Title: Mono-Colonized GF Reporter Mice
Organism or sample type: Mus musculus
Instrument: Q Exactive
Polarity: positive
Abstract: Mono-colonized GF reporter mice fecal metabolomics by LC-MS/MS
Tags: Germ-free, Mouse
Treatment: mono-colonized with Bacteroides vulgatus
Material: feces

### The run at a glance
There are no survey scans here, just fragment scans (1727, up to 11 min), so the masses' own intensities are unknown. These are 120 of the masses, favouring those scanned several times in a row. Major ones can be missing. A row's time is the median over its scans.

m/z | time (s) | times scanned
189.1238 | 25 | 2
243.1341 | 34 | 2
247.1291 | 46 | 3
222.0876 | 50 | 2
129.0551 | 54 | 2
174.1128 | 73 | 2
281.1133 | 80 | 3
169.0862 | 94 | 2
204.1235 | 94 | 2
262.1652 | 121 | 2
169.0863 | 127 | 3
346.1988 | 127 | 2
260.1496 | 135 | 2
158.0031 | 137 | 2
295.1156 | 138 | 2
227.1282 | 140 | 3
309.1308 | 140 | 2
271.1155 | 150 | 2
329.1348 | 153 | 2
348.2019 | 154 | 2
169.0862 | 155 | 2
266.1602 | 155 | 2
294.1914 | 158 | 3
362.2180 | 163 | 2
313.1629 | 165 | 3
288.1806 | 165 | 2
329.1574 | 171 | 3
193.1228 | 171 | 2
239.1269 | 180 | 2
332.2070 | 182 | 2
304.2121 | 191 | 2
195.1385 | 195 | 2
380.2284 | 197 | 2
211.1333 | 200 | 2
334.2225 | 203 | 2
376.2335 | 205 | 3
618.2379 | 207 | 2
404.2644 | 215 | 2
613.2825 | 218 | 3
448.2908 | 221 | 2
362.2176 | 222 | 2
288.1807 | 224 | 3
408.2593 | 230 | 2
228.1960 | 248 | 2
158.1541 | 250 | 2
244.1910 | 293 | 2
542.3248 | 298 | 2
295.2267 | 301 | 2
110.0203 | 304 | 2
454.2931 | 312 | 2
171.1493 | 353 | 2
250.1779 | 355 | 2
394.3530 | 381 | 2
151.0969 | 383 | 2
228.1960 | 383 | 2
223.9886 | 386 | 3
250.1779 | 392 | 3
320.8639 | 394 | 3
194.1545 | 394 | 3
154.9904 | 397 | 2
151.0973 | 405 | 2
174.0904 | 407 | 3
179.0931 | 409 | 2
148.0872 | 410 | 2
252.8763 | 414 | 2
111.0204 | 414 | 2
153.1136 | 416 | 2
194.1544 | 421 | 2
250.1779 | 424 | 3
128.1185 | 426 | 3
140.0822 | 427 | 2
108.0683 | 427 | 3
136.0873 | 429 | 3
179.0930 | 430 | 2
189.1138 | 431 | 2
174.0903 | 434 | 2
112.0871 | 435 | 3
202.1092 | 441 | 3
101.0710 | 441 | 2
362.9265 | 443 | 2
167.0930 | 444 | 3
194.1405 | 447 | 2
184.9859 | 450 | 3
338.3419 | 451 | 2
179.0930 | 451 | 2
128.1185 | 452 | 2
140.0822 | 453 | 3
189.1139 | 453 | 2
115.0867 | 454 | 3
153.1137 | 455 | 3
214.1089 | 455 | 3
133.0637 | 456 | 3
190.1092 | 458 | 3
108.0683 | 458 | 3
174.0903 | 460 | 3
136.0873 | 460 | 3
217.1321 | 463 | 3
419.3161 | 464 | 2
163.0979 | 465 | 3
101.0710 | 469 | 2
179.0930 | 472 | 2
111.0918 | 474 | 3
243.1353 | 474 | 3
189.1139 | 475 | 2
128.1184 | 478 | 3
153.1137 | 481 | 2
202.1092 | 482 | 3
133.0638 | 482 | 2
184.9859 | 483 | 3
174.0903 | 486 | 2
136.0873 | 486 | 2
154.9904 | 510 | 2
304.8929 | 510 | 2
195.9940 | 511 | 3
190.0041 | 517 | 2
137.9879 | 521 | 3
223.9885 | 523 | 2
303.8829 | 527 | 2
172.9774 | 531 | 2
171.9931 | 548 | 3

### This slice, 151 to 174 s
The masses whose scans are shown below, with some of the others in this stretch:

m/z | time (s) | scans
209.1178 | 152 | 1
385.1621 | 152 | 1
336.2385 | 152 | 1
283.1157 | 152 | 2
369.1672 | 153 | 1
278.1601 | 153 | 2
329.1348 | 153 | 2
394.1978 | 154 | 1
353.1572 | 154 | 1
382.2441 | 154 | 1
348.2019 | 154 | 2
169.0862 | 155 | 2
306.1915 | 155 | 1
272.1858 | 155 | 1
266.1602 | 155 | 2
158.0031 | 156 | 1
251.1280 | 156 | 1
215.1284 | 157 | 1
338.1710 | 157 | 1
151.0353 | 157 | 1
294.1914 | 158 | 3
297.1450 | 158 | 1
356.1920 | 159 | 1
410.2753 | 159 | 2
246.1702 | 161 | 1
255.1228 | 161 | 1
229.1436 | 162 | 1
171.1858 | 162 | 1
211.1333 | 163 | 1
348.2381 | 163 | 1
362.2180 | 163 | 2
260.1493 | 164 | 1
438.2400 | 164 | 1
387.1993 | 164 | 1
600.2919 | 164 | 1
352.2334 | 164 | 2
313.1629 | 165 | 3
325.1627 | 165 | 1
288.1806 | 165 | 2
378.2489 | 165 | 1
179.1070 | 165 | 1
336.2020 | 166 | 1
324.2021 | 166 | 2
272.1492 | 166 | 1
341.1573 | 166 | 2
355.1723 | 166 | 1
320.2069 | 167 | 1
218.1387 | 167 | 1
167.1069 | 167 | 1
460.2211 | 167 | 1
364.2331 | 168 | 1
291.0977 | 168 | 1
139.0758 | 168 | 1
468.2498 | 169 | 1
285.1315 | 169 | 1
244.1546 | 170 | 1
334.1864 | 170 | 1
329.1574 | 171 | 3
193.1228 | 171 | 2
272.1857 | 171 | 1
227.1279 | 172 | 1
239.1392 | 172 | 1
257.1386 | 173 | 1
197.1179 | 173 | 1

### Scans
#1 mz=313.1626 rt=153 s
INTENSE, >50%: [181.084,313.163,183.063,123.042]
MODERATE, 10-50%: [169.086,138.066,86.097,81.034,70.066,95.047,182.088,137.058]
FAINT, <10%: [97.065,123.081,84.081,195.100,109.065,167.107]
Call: Low-mass fragments fit 123.081 C8H11O+, 109.065 C7H9O+, 97.065 C6H9O+, 86.097 C5H12N+, 84.081 C5H10N+, 81.034 C5H5O+, 70.066 C4H8N+. No confident formula. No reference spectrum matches.

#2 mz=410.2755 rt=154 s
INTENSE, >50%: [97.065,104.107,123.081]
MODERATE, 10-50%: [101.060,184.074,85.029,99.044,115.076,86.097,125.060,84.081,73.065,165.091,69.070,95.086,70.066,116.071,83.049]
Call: Tentative formulas, best first: C19H40NO8+, score 0.85. Under C19H40NO8+: assigned product ions: 165.091 C10H13O2+, 125.060 C7H9O2+, 123.081 C8H11O+, 115.076 C6H11O2+, 101.060 C5H9O2+, 99.044 C5H7O2+, 97.065 C6H9O+, 95.086 C7H11+, 85.029 C4H5O2+, 83.049 C5H7O+, 73.065 C4H9O+, 69.070 C5H9+. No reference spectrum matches.

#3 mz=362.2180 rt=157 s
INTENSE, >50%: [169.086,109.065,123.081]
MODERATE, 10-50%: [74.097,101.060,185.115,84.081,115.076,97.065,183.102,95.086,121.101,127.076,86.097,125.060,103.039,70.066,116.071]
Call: Ion formula probably C17H32NO7+.
Assigned peaks:
- 95.086 = C7H11+
- 97.065 = C6H9O+
- 101.060 = C5H9O2+
- 103.039 = C4H7O3+
- 109.065 = C7H9O+
- 115.076 = C6H11O2+
- 121.101 = C9H13+
- 123.081 = C8H11O+
- 125.060 = C7H9O2+
- 127.076 = C7H11O2+
- 169.086 = C9H13O3+
- 183.102 = C10H15O3+

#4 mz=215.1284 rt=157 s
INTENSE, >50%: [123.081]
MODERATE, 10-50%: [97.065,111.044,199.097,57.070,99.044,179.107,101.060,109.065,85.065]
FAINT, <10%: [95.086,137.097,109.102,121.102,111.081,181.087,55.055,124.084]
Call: Likely formula C11H18O4 ([M+H]+, ion C11H19O4+).
Assigned peaks:
- 55.055 = C4H7+
- 57.070 = C4H9+
- 85.065 = C5H9O+
- 95.086 = C7H11+
- 97.065 = C6H9O+
- 99.044 = C5H7O2+
- 101.060 = C5H9O2+
- 109.065 = C7H9O+
- 109.102 = C8H13+
- 111.044 = C6H7O2+
- 111.081 = C7H11O+
- 121.102 = C9H13+
- 123.081 = C8H11O+
- 137.097 = C9H13O+
- 179.107 = C11H15O2+
- 181.087 = C10H13O3+
- 199.097 = C10H15O4+

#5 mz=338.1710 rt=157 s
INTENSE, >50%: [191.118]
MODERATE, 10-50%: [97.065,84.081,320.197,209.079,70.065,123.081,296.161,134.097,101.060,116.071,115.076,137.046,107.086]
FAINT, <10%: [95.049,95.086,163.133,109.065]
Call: Ion formula probably C16H24N3O5+.
Assigned peaks:
- 70.065 = C4H8N+
- 84.081 = C5H10N+
- 95.049 = C6H7O+
- 95.086 = C7H11+
- 97.065 = C6H9O+
- 101.060 = C5H9O2+
- 107.086 = C8H11+
- 109.065 = C7H9O+
- 115.076 = C6H11O2+
- 116.071 = C5H10NO2+
- 123.081 = C8H11O+
- 134.097 = C9H12N+
- 163.133 = C8H19O3+
- 191.118 = C11H15N2O+
- 296.161 = C14H22N3O4+

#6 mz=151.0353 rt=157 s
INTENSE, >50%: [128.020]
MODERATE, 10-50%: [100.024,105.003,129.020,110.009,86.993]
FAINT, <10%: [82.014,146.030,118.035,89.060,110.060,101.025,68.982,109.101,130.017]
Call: Likely magnesium adduct ion: MgC5H7N2O2+.

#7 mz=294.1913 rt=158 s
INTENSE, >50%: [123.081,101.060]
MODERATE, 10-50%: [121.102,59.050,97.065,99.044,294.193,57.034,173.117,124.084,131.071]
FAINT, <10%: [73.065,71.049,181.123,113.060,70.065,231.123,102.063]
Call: Likely formula C13H24O6 ([M+NH4]+, ion C13H28NO6+).
Assigned peaks:
- 57.034 = C3H5O+
- 59.050 = C3H7O+
- 71.049 = C4H7O+
- 73.065 = C4H9O+
- 97.065 = C6H9O+
- 99.044 = C5H7O2+
- 101.060 = C5H9O2+
- 113.060 = C6H9O2+
- 121.102 = C9H13+
- 123.081 = C8H11O+
- 131.071 = C6H11O3+
- 173.117 = C9H17O3+
- 181.123 = C11H17O2+
- 231.123 = C11H19O5+
- 294.193 = C13H28NO6+ (precursor)

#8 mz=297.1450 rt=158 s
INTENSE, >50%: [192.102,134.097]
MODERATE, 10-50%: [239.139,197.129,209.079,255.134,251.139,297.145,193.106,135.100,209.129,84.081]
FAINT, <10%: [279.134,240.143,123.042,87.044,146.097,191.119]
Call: Likely formula C14H20N2O5 ([M+H]+, ion C14H21N2O5+). Likely class: Carboxylic acids and derivatives.
Assigned peaks:
- 84.081 = C5H10N+
- 87.044 = C4H7O2+
- 134.097 = C9H12N+
- 146.097 = C10H12N+
- 191.119 = C11H15N2O+
- 192.102 = C11H14NO2+
- 197.129 = C10H17N2O2+
- 209.129 = C11H17N2O2+
- 239.139 = C12H19N2O3+
- 251.139 = C13H19N2O3+
- 255.134 = C12H19N2O4+
- 279.134 = C14H19N2O4+
- 297.145 = C14H21N2O5+ (precursor)
Structure candidates for C14H20N2O5 [M+H]+, most likely first:
- CC(=O)NC(CCCCn1cccc1C(=O)CO)C(=O)O (in silico): 11%
- CC(=O)NC(CCCCn1c(C=O)ccc1CO)C(=O)O (in silico): 3%
- other: 86%

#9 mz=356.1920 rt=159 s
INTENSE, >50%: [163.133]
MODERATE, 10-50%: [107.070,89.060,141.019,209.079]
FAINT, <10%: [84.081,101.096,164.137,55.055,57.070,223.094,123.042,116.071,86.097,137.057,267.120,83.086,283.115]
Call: Likely formula C14H26O9 ([M+NH4]+, ion C14H30NO9+). Likely class: Organooxygen compounds.
Assigned peaks:
- 55.055 = C4H7+
- 57.070 = C4H9+
- 83.086 = C6H11+
- 89.060 = C4H9O2+
- 101.096 = C6H13O+
- 107.070 = C4H11O3+
- 141.019 = C6H5O4+
- 163.133 = C8H19O3+
Structure candidates for C14H26O9 [M+NH4]+, most likely first:
- CCCCOCCOCCOC1OC(C(=O)O)C(O)C(O)C1O (in silico): 22%
- other: 78%

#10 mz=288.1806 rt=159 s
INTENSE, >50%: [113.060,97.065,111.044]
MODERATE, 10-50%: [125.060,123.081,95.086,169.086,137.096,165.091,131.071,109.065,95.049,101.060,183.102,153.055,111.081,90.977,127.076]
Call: Likely formula C14H22O5 ([M+NH4]+, ion C14H26NO5+).
Assigned peaks:
- 95.049 = C6H7O+
- 95.086 = C7H11+
- 97.065 = C6H9O+
- 101.060 = C5H9O2+
- 109.065 = C7H9O+
- 111.044 = C6H7O2+
- 111.081 = C7H11O+
- 113.060 = C6H9O2+
- 123.081 = C8H11O+
- 125.060 = C7H9O2+
- 127.076 = C7H11O2+
- 131.071 = C6H11O3+
- 137.096 = C9H13O+
- 153.055 = C8H9O3+
- 169.086 = C9H13O3+
- 183.102 = C10H15O3+

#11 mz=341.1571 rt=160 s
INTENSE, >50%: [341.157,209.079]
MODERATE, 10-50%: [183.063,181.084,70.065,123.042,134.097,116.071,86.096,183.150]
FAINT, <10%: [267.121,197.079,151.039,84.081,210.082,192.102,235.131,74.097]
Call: Low-mass fragments fit 134.097 C9H12N+, 116.071 C5H10NO2+, 86.096 C5H12N+, 84.081 C5H10N+, 74.097 C4H12N+, 70.065 C4H8N+. Possible markers: 86.096 (leucine or isoleucine immonium), 70.065 (proline immonium). No confident formula. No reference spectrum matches.

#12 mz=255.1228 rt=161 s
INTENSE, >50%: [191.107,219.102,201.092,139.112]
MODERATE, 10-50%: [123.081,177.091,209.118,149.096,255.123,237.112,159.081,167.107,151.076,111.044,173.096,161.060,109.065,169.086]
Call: Composition C13H19O5+; not identified further.
Assigned peaks:
- 109.065 = C7H9O+
- 111.044 = C6H7O2+
- 123.081 = C8H11O+
- 139.112 = C9H15O+
- 149.096 = C10H13O+
- 151.076 = C9H11O2+
- 159.081 = C11H11O+
- 161.060 = C10H9O2+
- 167.107 = C10H15O2+
- 169.086 = C9H13O3+
- 173.096 = C12H13O+
- 177.091 = C11H13O2+
- 191.107 = C12H15O2+
- 201.092 = C13H13O2+
- 209.118 = C12H17O3+
- 219.102 = C13H15O3+
- 237.112 = C13H17O4+
- 255.123 = C13H19O5+ (precursor)

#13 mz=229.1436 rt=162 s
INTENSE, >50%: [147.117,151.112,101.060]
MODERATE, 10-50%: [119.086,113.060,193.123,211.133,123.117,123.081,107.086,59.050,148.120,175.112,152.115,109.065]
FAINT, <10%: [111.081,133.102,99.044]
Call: Likely formula C12H20O4 ([M+H]+, ion C12H21O4+).
Assigned peaks:
- 59.050 = C3H7O+
- 99.044 = C5H7O2+
- 101.060 = C5H9O2+
- 107.086 = C8H11+
- 109.065 = C7H9O+
- 111.081 = C7H11O+
- 113.060 = C6H9O2+
- 119.086 = C9H11+
- 123.081 = C8H11O+
- 123.117 = C9H15+
- 133.102 = C10H13+
- 147.117 = C11H15+
- 151.112 = C10H15O+
- 175.112 = C12H15O+
- 193.123 = C12H17O2+
- 211.133 = C12H19O3+

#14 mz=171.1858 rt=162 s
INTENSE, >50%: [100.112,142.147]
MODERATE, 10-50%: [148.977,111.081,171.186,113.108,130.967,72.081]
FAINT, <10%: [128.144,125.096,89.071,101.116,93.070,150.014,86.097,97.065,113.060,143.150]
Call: Likely formula C10H22N2 ([M+H]+, ion C10H23N2+).
Assigned peaks:
- 72.081 = C4H10N+
- 86.097 = C5H12N+
- 93.070 = C7H9+
- 100.112 = C6H14N+
- 113.108 = C6H13N2+
- 128.144 = C8H18N+
- 171.186 = C10H23N2+ (precursor)
Structure candidates for C10H22N2 [M+H]+, most likely first:
- N,N,N',N'-tetraethylethene-1,2-diamine, CCN(C=CN(CC)CC)CC: 17%
- other: 83%

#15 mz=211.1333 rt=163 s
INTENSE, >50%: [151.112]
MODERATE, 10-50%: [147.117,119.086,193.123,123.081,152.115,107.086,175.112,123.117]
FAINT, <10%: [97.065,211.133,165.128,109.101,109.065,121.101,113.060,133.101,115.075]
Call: Elutes with scan 13, and the two masses fit one molecule, C12H20O4, as [M+H]+ there and [M+H-H2O]+ here. The ion is then C12H19O3+.
Assigned peaks:
- 97.065 = C6H9O+
- 107.086 = C8H11+
- 109.065 = C7H9O+
- 109.101 = C8H13+
- 113.060 = C6H9O2+
- 115.075 = C6H11O2+
- 119.086 = C9H11+
- 121.101 = C9H13+
- 123.081 = C8H11O+
- 123.117 = C9H15+
- 133.101 = C10H13+
- 147.117 = C11H15+
- 151.112 = C10H15O+
- 165.128 = C11H17O+
- 175.112 = C12H15O+
- 193.123 = C12H17O2+
- 211.133 = C12H19O3+ (precursor)

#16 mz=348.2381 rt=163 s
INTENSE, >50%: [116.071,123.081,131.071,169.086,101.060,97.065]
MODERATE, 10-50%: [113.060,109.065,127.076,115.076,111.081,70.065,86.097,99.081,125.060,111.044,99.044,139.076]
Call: Ion formula probably C17H34NO6+.
Assigned peaks:
- 97.065 = C6H9O+
- 99.044 = C5H7O2+
- 99.081 = C6H11O+
- 101.060 = C5H9O2+
- 109.065 = C7H9O+
- 111.044 = C6H7O2+
- 111.081 = C7H11O+
- 113.060 = C6H9O2+
- 115.076 = C6H11O2+
- 123.081 = C8H11O+
- 125.060 = C7H9O2+
- 127.076 = C7H11O2+
- 131.071 = C6H11O3+
- 139.076 = C8H11O2+
- 169.086 = C9H13O3+

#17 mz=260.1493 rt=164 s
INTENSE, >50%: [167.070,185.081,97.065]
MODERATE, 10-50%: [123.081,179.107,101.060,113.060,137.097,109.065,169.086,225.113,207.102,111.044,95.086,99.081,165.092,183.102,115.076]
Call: Composition C12H22NO5+; not identified further.
Assigned peaks:
- 95.086 = C7H11+
- 97.065 = C6H9O+
- 99.081 = C6H11O+
- 101.060 = C5H9O2+
- 109.065 = C7H9O+
- 111.044 = C6H7O2+
- 113.060 = C6H9O2+
- 115.076 = C6H11O2+
- 123.081 = C8H11O+
- 137.097 = C9H13O+
- 165.092 = C10H13O2+
- 167.070 = C9H11O3+
- 169.086 = C9H13O3+
- 179.107 = C11H15O2+
- 183.102 = C10H15O3+
- 185.081 = C9H13O4+
- 207.102 = C12H15O3+
- 225.113 = C12H17O4+

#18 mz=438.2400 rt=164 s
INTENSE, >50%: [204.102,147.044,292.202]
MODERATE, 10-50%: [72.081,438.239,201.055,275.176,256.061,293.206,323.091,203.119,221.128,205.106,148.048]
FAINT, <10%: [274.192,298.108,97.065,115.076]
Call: Tentative: Dicoumaroyl Spermidine (C25H31N3O4, [M+H]+), O=C(C=Cc1ccc(O)cc1)NCCCCNCCCNC(=O)C=Cc1ccc(O)cc1, or a close isomer.
Assigned peaks:
- 72.081 = C4H10N+
- 147.044 = C9H7O2+
- 203.119 = C12H15N2O+
- 204.102 = C12H14NO2+
- 221.128 = C12H17N2O2+
- 274.192 = C16H24N3O+
- 275.176 = C16H23N2O2+
- 292.202 = C16H26N3O2+
- 438.239 = C25H32N3O4+ (precursor)

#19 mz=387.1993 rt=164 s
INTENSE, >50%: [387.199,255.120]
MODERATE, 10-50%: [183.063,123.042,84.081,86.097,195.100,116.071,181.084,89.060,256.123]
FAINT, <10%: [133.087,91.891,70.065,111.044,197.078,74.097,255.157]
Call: Low-mass fragments fit 133.087 C6H13O3+, 116.071 C5H10NO2+, 111.044 C6H7O2+, 89.060 C4H9O2+, 86.097 C5H12N+, 84.081 C5H10N+, 74.097 C4H12N+, 70.065 C4H8N+. Possible markers: 86.097 (leucine or isoleucine immonium), 84.081 (lysine or pipecolate immonium). No confident formula. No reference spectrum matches.

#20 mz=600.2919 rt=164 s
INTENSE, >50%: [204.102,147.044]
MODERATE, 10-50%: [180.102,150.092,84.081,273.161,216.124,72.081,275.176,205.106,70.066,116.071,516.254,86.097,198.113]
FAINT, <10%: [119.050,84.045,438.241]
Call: Likely formula C31H41N3O9 ([M+H]+, ion C31H42N3O9+).
Assigned peaks:
- 70.066 = C4H8N+
- 72.081 = C4H10N+
- 84.045 = C4H6NO+
- 84.081 = C5H10N+
- 86.097 = C5H12N+
- 116.071 = C5H10NO2+
- 119.050 = C8H7O+
- 147.044 = C9H7O2+
- 150.092 = C9H12NO+
- 180.102 = C10H14NO2+
- 198.113 = C10H16NO3+
- 204.102 = C12H14NO2+
- 216.124 = C10H18NO4+
- 273.161 = C16H21N2O2+
- 275.176 = C16H23N2O2+

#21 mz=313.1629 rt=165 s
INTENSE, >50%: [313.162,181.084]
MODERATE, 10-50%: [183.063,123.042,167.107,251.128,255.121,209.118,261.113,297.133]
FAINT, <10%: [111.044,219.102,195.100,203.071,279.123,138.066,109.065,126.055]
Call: Ion formula probably C14H26NaO6+.
Assigned peaks:
- 109.065 = C7H9O+
- 111.044 = C6H7O2+
- 123.042 = C5H8NaO2+
- 167.107 = C10H15O2+
- 181.084 = C8H14NaO3+
- 183.063 = C7H12NaO4+
- 195.100 = C9H16NaO3+
- 209.118 = C12H17O3+
- 255.121 = C11H20NaO5+
- 313.162 = C14H26NaO6+ (precursor)

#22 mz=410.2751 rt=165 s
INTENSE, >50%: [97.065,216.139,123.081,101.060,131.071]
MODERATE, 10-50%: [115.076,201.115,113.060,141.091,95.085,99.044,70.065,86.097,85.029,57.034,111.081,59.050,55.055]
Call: Ion formula probably C19H40NO8+.
Assigned peaks:
- 55.055 = C4H7+
- 57.034 = C3H5O+
- 59.050 = C3H7O+
- 85.029 = C4H5O2+
- 95.085 = C7H11+
- 97.065 = C6H9O+
- 99.044 = C5H7O2+
- 101.060 = C5H9O2+
- 111.081 = C7H11O+
- 113.060 = C6H9O2+
- 115.076 = C6H11O2+
- 123.081 = C8H11O+
- 131.071 = C6H11O3+
- 141.091 = C8H13O2+
- 201.115 = C13H15NO+•
- 216.139 = C14H18NO+

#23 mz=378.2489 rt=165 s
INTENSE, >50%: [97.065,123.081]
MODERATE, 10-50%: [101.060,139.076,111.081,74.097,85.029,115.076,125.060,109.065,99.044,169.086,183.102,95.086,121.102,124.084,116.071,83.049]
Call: Composition C18H36NO7+; not identified further.
Assigned peaks:
- 83.049 = C5H7O+
- 85.029 = C4H5O2+
- 95.086 = C7H11+
- 97.065 = C6H9O+
- 99.044 = C5H7O2+
- 101.060 = C5H9O2+
- 109.065 = C7H9O+
- 111.081 = C7H11O+
- 115.076 = C6H11O2+
- 121.102 = C9H13+
- 123.081 = C8H11O+
- 125.060 = C7H9O2+
- 139.076 = C8H11O2+
- 169.086 = C9H13O3+
- 183.102 = C10H15O3+

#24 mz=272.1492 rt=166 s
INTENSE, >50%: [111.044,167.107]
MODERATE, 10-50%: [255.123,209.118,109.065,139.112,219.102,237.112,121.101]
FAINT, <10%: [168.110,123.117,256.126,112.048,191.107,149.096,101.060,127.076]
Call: Likely formula C13H18O5 ([M+NH4]+, ion C13H22NO5+).
Assigned peaks:
- 101.060 = C5H9O2+
- 109.065 = C7H9O+
- 111.044 = C6H7O2+
- 121.101 = C9H13+
- 123.117 = C9H15+
- 127.076 = C7H11O2+
- 139.112 = C9H15O+
- 149.096 = C10H13O+
- 167.107 = C10H15O2+
- 191.107 = C12H15O2+
- 209.118 = C12H17O3+
- 219.102 = C13H15O3+
- 237.112 = C13H17O4+
- 255.123 = C13H19O5+

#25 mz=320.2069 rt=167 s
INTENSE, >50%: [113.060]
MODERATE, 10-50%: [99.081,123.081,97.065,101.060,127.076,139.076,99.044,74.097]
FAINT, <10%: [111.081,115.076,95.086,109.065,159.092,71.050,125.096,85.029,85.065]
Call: Likely formula C15H26O6 ([M+NH4]+, ion C15H30NO6+).
Assigned peaks:
- 71.050 = C4H7O+
- 85.029 = C4H5O2+
- 85.065 = C5H9O+
- 95.086 = C7H11+
- 97.065 = C6H9O+
- 99.044 = C5H7O2+
- 99.081 = C6H11O+
- 101.060 = C5H9O2+
- 109.065 = C7H9O+
- 111.081 = C7H11O+
- 113.060 = C6H9O2+
- 115.076 = C6H11O2+
- 123.081 = C8H11O+
- 125.096 = C8H13O+
- 127.076 = C7H11O2+
- 139.076 = C8H11O2+
Structure candidates for C15H26O6 [M+NH4]+, most likely first:
- CC1(C)OCC(C2OC(C)(C)OC2C2COC(C)(C)O2)O1: 21%
- other: 79%

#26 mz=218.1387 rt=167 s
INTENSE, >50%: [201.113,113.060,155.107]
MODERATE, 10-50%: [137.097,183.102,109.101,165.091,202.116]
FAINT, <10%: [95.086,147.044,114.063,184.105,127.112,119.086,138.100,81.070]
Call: Composition C10H20NO4+; not identified further.
Assigned peaks:
- 81.070 = C6H9+
- 95.086 = C7H11+
- 109.101 = C8H13+
- 113.060 = C6H9O2+
- 119.086 = C9H11+
- 127.112 = C8H15O+
- 137.097 = C9H13O+
- 155.107 = C9H15O2+
- 165.091 = C10H13O2+
- 183.102 = C10H15O3+
- 201.113 = C10H17O4+

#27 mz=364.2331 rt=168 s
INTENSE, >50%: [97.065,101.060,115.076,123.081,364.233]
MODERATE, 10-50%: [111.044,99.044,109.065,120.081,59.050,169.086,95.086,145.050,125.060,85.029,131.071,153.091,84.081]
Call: Composition C17H34NO7+; not identified further.
Assigned peaks:
- 59.050 = C3H7O+
- 85.029 = C4H5O2+
- 95.086 = C7H11+
- 97.065 = C6H9O+
- 99.044 = C5H7O2+
- 101.060 = C5H9O2+
- 109.065 = C7H9O+
- 111.044 = C6H7O2+
- 115.076 = C6H11O2+
- 123.081 = C8H11O+
- 125.060 = C7H9O2+
- 131.071 = C6H11O3+
- 145.050 = C6H9O4+
- 153.091 = C9H13O2+
- 169.086 = C9H13O3+
- 364.233 = C17H34NO7+ (precursor)

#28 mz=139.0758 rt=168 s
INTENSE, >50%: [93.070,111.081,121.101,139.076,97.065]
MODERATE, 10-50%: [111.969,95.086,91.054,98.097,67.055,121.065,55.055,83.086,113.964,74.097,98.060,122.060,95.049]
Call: Neutral losses: CO to 111.081, C2H2O to 97.065, CO2 to 95.086, CH2O2 to 93.070. Low-mass fragments fit 121.065 C8H9O+, 111.081 C7H11O+, 98.060 C5H8NO+, 97.065 C6H9O+, 95.086 C7H11+, 95.049 C6H7O+, 93.070 C7H9+, 91.054 C7H7+, 83.086 C6H11+, 74.097 C4H12N+, 67.055 C5H7+, 55.055 C4H7+. Possible markers: 91.054 (benzyl or tropylium). No confident formula. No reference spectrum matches.

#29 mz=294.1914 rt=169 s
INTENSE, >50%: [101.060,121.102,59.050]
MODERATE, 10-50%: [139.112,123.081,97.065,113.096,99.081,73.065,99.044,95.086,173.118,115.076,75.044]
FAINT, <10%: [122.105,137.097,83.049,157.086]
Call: Likely formula C13H24O6 ([M+NH4]+, ion C13H28NO6+).
Assigned peaks:
- 59.050 = C3H7O+
- 73.065 = C4H9O+
- 75.044 = C3H7O2+
- 83.049 = C5H7O+
- 95.086 = C7H11+
- 97.065 = C6H9O+
- 99.044 = C5H7O2+
- 99.081 = C6H11O+
- 101.060 = C5H9O2+
- 113.096 = C7H13O+
- 115.076 = C6H11O2+
- 121.102 = C9H13+
- 123.081 = C8H11O+
- 137.097 = C9H13O+
- 139.112 = C9H15O+
- 157.086 = C8H13O3+
- 173.118 = C9H17O3+

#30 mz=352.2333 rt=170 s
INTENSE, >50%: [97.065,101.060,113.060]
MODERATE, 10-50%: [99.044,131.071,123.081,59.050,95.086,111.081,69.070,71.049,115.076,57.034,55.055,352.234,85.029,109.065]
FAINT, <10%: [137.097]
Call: Likely formula C16H30O7 ([M+NH4]+, ion C16H34NO7+). Likely class: Organooxygen compounds.
Assigned peaks:
- 55.055 = C4H7+
- 57.034 = C3H5O+
- 59.050 = C3H7O+
- 69.070 = C5H9+
- 71.049 = C4H7O+
- 85.029 = C4H5O2+
- 95.086 = C7H11+
- 97.065 = C6H9O+
- 99.044 = C5H7O2+
- 101.060 = C5H9O2+
- 109.065 = C7H9O+
- 111.081 = C7H11O+
- 113.060 = C6H9O2+
- 115.076 = C6H11O2+
- 123.081 = C8H11O+
- 131.071 = C6H11O3+
- 137.097 = C9H13O+
- 352.234 = C16H34NO7+ (precursor)

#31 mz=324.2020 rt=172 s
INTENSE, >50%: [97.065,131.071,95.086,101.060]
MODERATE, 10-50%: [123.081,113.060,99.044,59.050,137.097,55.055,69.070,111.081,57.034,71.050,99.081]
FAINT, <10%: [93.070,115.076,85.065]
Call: Likely formula C14H26O7 ([M+NH4]+, ion C14H30NO7+).
Assigned peaks:
- 55.055 = C4H7+
- 57.034 = C3H5O+
- 59.050 = C3H7O+
- 69.070 = C5H9+
- 71.050 = C4H7O+
- 85.065 = C5H9O+
- 93.070 = C7H9+
- 95.086 = C7H11+
- 97.065 = C6H9O+
- 99.044 = C5H7O2+
- 99.081 = C6H11O+
- 101.060 = C5H9O2+
- 111.081 = C7H11O+
- 113.060 = C6H9O2+
- 115.076 = C6H11O2+
- 123.081 = C8H11O+
- 131.071 = C6H11O3+
- 137.097 = C9H13O+

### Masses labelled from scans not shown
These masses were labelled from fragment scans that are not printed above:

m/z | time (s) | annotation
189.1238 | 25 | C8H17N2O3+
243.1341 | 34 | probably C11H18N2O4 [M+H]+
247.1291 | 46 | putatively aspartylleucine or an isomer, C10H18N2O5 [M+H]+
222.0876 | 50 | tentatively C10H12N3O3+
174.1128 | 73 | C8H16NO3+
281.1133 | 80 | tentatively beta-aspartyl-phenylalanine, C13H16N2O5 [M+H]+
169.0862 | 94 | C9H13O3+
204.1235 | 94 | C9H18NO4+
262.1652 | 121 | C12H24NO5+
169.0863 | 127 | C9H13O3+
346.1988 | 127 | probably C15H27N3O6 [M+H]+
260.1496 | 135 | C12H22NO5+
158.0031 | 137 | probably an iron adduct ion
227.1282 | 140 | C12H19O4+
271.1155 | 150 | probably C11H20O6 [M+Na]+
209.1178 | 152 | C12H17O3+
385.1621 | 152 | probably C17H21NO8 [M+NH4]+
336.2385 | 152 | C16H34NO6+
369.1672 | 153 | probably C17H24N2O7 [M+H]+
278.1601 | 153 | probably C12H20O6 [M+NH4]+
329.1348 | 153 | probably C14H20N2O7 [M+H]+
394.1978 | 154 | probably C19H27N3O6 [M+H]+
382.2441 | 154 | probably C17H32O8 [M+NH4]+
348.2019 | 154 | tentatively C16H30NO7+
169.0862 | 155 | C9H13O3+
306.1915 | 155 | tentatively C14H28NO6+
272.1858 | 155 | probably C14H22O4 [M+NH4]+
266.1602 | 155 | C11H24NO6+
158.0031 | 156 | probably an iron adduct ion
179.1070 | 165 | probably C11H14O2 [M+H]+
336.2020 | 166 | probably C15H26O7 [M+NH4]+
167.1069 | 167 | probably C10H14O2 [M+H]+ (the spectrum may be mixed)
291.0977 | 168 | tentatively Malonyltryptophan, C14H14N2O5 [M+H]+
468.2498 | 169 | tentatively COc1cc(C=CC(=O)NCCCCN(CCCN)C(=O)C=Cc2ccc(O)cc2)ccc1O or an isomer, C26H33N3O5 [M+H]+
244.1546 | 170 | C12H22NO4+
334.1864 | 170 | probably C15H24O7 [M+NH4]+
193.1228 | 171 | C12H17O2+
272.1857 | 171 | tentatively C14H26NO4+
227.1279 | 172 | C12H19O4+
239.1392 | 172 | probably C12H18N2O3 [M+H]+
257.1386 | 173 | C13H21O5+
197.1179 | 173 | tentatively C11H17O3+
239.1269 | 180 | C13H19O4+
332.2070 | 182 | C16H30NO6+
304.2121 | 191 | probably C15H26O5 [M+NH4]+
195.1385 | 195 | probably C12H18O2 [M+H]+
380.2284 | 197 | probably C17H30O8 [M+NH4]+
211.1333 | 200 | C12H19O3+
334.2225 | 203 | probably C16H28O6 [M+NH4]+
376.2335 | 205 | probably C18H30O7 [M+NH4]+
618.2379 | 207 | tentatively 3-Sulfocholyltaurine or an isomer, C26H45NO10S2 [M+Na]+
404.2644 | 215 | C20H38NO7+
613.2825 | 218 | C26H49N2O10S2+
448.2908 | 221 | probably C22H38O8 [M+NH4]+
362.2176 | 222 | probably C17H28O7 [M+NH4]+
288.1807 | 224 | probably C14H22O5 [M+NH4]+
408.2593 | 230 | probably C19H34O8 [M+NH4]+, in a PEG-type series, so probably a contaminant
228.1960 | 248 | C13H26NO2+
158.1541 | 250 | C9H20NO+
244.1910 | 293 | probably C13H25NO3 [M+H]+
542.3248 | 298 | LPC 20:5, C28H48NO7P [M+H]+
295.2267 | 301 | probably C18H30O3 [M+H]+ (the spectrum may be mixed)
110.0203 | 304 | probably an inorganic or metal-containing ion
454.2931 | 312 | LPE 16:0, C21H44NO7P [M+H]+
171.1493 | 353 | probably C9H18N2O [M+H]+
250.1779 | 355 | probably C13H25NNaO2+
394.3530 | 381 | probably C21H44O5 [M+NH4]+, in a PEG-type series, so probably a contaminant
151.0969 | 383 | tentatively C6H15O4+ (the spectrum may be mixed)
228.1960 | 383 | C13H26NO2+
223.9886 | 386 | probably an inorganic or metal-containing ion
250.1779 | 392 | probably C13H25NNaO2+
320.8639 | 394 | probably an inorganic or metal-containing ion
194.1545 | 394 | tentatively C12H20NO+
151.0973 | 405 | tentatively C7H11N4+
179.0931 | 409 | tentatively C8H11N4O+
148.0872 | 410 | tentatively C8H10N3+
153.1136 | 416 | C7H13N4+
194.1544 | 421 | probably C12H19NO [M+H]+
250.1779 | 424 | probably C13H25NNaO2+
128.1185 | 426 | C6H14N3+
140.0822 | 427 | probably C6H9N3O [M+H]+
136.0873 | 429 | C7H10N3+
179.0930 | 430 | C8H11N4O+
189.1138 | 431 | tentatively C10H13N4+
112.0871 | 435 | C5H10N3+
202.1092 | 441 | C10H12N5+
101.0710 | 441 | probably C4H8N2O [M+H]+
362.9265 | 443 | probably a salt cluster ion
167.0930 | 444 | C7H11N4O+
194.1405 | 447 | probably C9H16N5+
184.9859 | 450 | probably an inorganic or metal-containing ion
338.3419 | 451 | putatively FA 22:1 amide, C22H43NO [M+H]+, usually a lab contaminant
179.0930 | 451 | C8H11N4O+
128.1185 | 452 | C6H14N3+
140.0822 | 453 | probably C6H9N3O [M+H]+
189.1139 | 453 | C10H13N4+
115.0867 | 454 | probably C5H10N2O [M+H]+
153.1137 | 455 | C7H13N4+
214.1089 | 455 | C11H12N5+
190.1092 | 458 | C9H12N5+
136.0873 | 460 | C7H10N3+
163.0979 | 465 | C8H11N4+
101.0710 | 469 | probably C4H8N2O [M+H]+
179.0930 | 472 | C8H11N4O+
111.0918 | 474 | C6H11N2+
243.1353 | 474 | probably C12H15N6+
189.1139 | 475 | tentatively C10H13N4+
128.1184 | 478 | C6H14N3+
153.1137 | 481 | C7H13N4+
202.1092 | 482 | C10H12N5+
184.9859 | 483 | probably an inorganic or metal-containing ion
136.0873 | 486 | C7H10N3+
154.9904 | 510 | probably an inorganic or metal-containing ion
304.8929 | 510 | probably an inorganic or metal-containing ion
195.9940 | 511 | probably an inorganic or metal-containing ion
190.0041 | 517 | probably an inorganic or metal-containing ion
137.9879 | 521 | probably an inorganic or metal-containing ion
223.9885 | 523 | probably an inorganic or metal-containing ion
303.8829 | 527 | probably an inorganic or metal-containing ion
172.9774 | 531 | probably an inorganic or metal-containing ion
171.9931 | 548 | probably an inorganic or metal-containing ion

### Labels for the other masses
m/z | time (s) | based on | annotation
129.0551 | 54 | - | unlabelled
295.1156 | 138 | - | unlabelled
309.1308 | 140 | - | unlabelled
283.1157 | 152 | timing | probably [M+Na]+ of the molecule that gives 278.1601 (C12H20O6)
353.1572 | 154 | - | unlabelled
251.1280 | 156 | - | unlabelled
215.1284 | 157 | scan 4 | probably C11H18O4 [M+H]+
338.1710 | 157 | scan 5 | tentatively C16H24N3O5+
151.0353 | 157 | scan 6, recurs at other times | probably a magnesium adduct ion (perhaps background, or a peak's tail)
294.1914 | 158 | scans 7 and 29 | probably C13H24O6 [M+NH4]+
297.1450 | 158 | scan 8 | probably C14H20N2O5 [M+H]+
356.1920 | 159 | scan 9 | probably C14H26O9 [M+NH4]+
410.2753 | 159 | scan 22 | tentatively C19H40NO8+
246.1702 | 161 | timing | probably [M+NH4]+ of the molecule that gives 229.1436 (C12H20O4)
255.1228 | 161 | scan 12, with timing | probably [M+H]+ of the molecule that gives 272.1492 (C13H18O5)
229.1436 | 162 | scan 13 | probably C12H20O4 [M+H]+
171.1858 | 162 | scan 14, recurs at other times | probably C10H22N2 [M+H]+ (perhaps background, or a peak's tail)
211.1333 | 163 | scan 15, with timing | probably [M+H-H2O]+ of the molecule that gives 229.1436 (C12H20O4)
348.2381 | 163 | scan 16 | tentatively C17H34NO6+
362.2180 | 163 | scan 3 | tentatively C17H32NO7+
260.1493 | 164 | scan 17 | C12H22NO5+
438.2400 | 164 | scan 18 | tentatively Dicoumaroyl Spermidine or an isomer, C25H31N3O4 [M+H]+
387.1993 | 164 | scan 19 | unlabelled
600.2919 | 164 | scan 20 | probably C31H41N3O9 [M+H]+
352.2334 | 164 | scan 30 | probably C16H30O7 [M+NH4]+
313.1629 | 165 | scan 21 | tentatively C14H26NaO6+
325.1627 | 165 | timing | probably [M+Na]+ of the molecule that gives 320.2069 (C15H26O6)
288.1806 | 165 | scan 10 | probably C14H22O5 [M+NH4]+
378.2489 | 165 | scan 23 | C18H36NO7+
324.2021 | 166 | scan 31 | probably C14H26O7 [M+NH4]+
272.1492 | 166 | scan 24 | probably C13H18O5 [M+NH4]+
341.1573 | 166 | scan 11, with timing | probably [M+Na]+ of the molecule that gives 336.2020 (C15H26O7)
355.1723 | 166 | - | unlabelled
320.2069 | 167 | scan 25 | probably C15H26O6 [M+NH4]+
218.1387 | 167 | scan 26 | C10H20NO4+
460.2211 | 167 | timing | probably [M+Na]+ of the molecule that gives 438.2400 (tentatively Dicoumaroyl Spermidine or an isomer)
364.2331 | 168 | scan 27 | C17H34NO7+
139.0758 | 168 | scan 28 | unlabelled
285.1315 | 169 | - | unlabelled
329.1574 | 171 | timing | probably [M+Na]+ of the molecule that gives 324.2021 (C14H26O7)
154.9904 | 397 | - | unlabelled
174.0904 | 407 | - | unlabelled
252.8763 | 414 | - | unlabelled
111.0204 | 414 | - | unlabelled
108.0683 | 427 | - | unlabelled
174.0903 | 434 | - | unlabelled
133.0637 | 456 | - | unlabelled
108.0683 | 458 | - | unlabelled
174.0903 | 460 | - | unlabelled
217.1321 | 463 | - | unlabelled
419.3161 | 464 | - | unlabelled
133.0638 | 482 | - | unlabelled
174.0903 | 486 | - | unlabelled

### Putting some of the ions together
- At 153 s, 2 masses probably come from one molecule, C12H20O6: 278.1601 [M+NH4]+ and 283.1157 [M+Na]+.
- At 162 s, 3 masses probably come from one molecule, C12H20O4: 229.1436 [M+H]+, 246.1702 [M+NH4]+ and 211.1333 [M+H-H2O]+.
- At 164 s, 2 masses probably come from one molecule, tentatively Dicoumaroyl Spermidine or an isomer (C25H31N3O4): 438.2400 [M+H]+ and 460.2211 [M+Na]+.
- At 166 s, 2 masses probably come from one molecule, C15H26O7: 336.2020 [M+NH4]+ and 341.1573 [M+Na]+.
- At 166 s, 2 masses probably come from one molecule, C14H26O7: 324.2021 [M+NH4]+ and 329.1574 [M+Na]+.
- At 166 s, 2 masses probably come from one molecule, C13H18O5: 272.1492 [M+NH4]+ and 255.1228 [M+H]+.
- At 167 s, 2 masses probably come from one molecule, C15H26O6: 320.2069 [M+NH4]+ and 325.1627 [M+Na]+.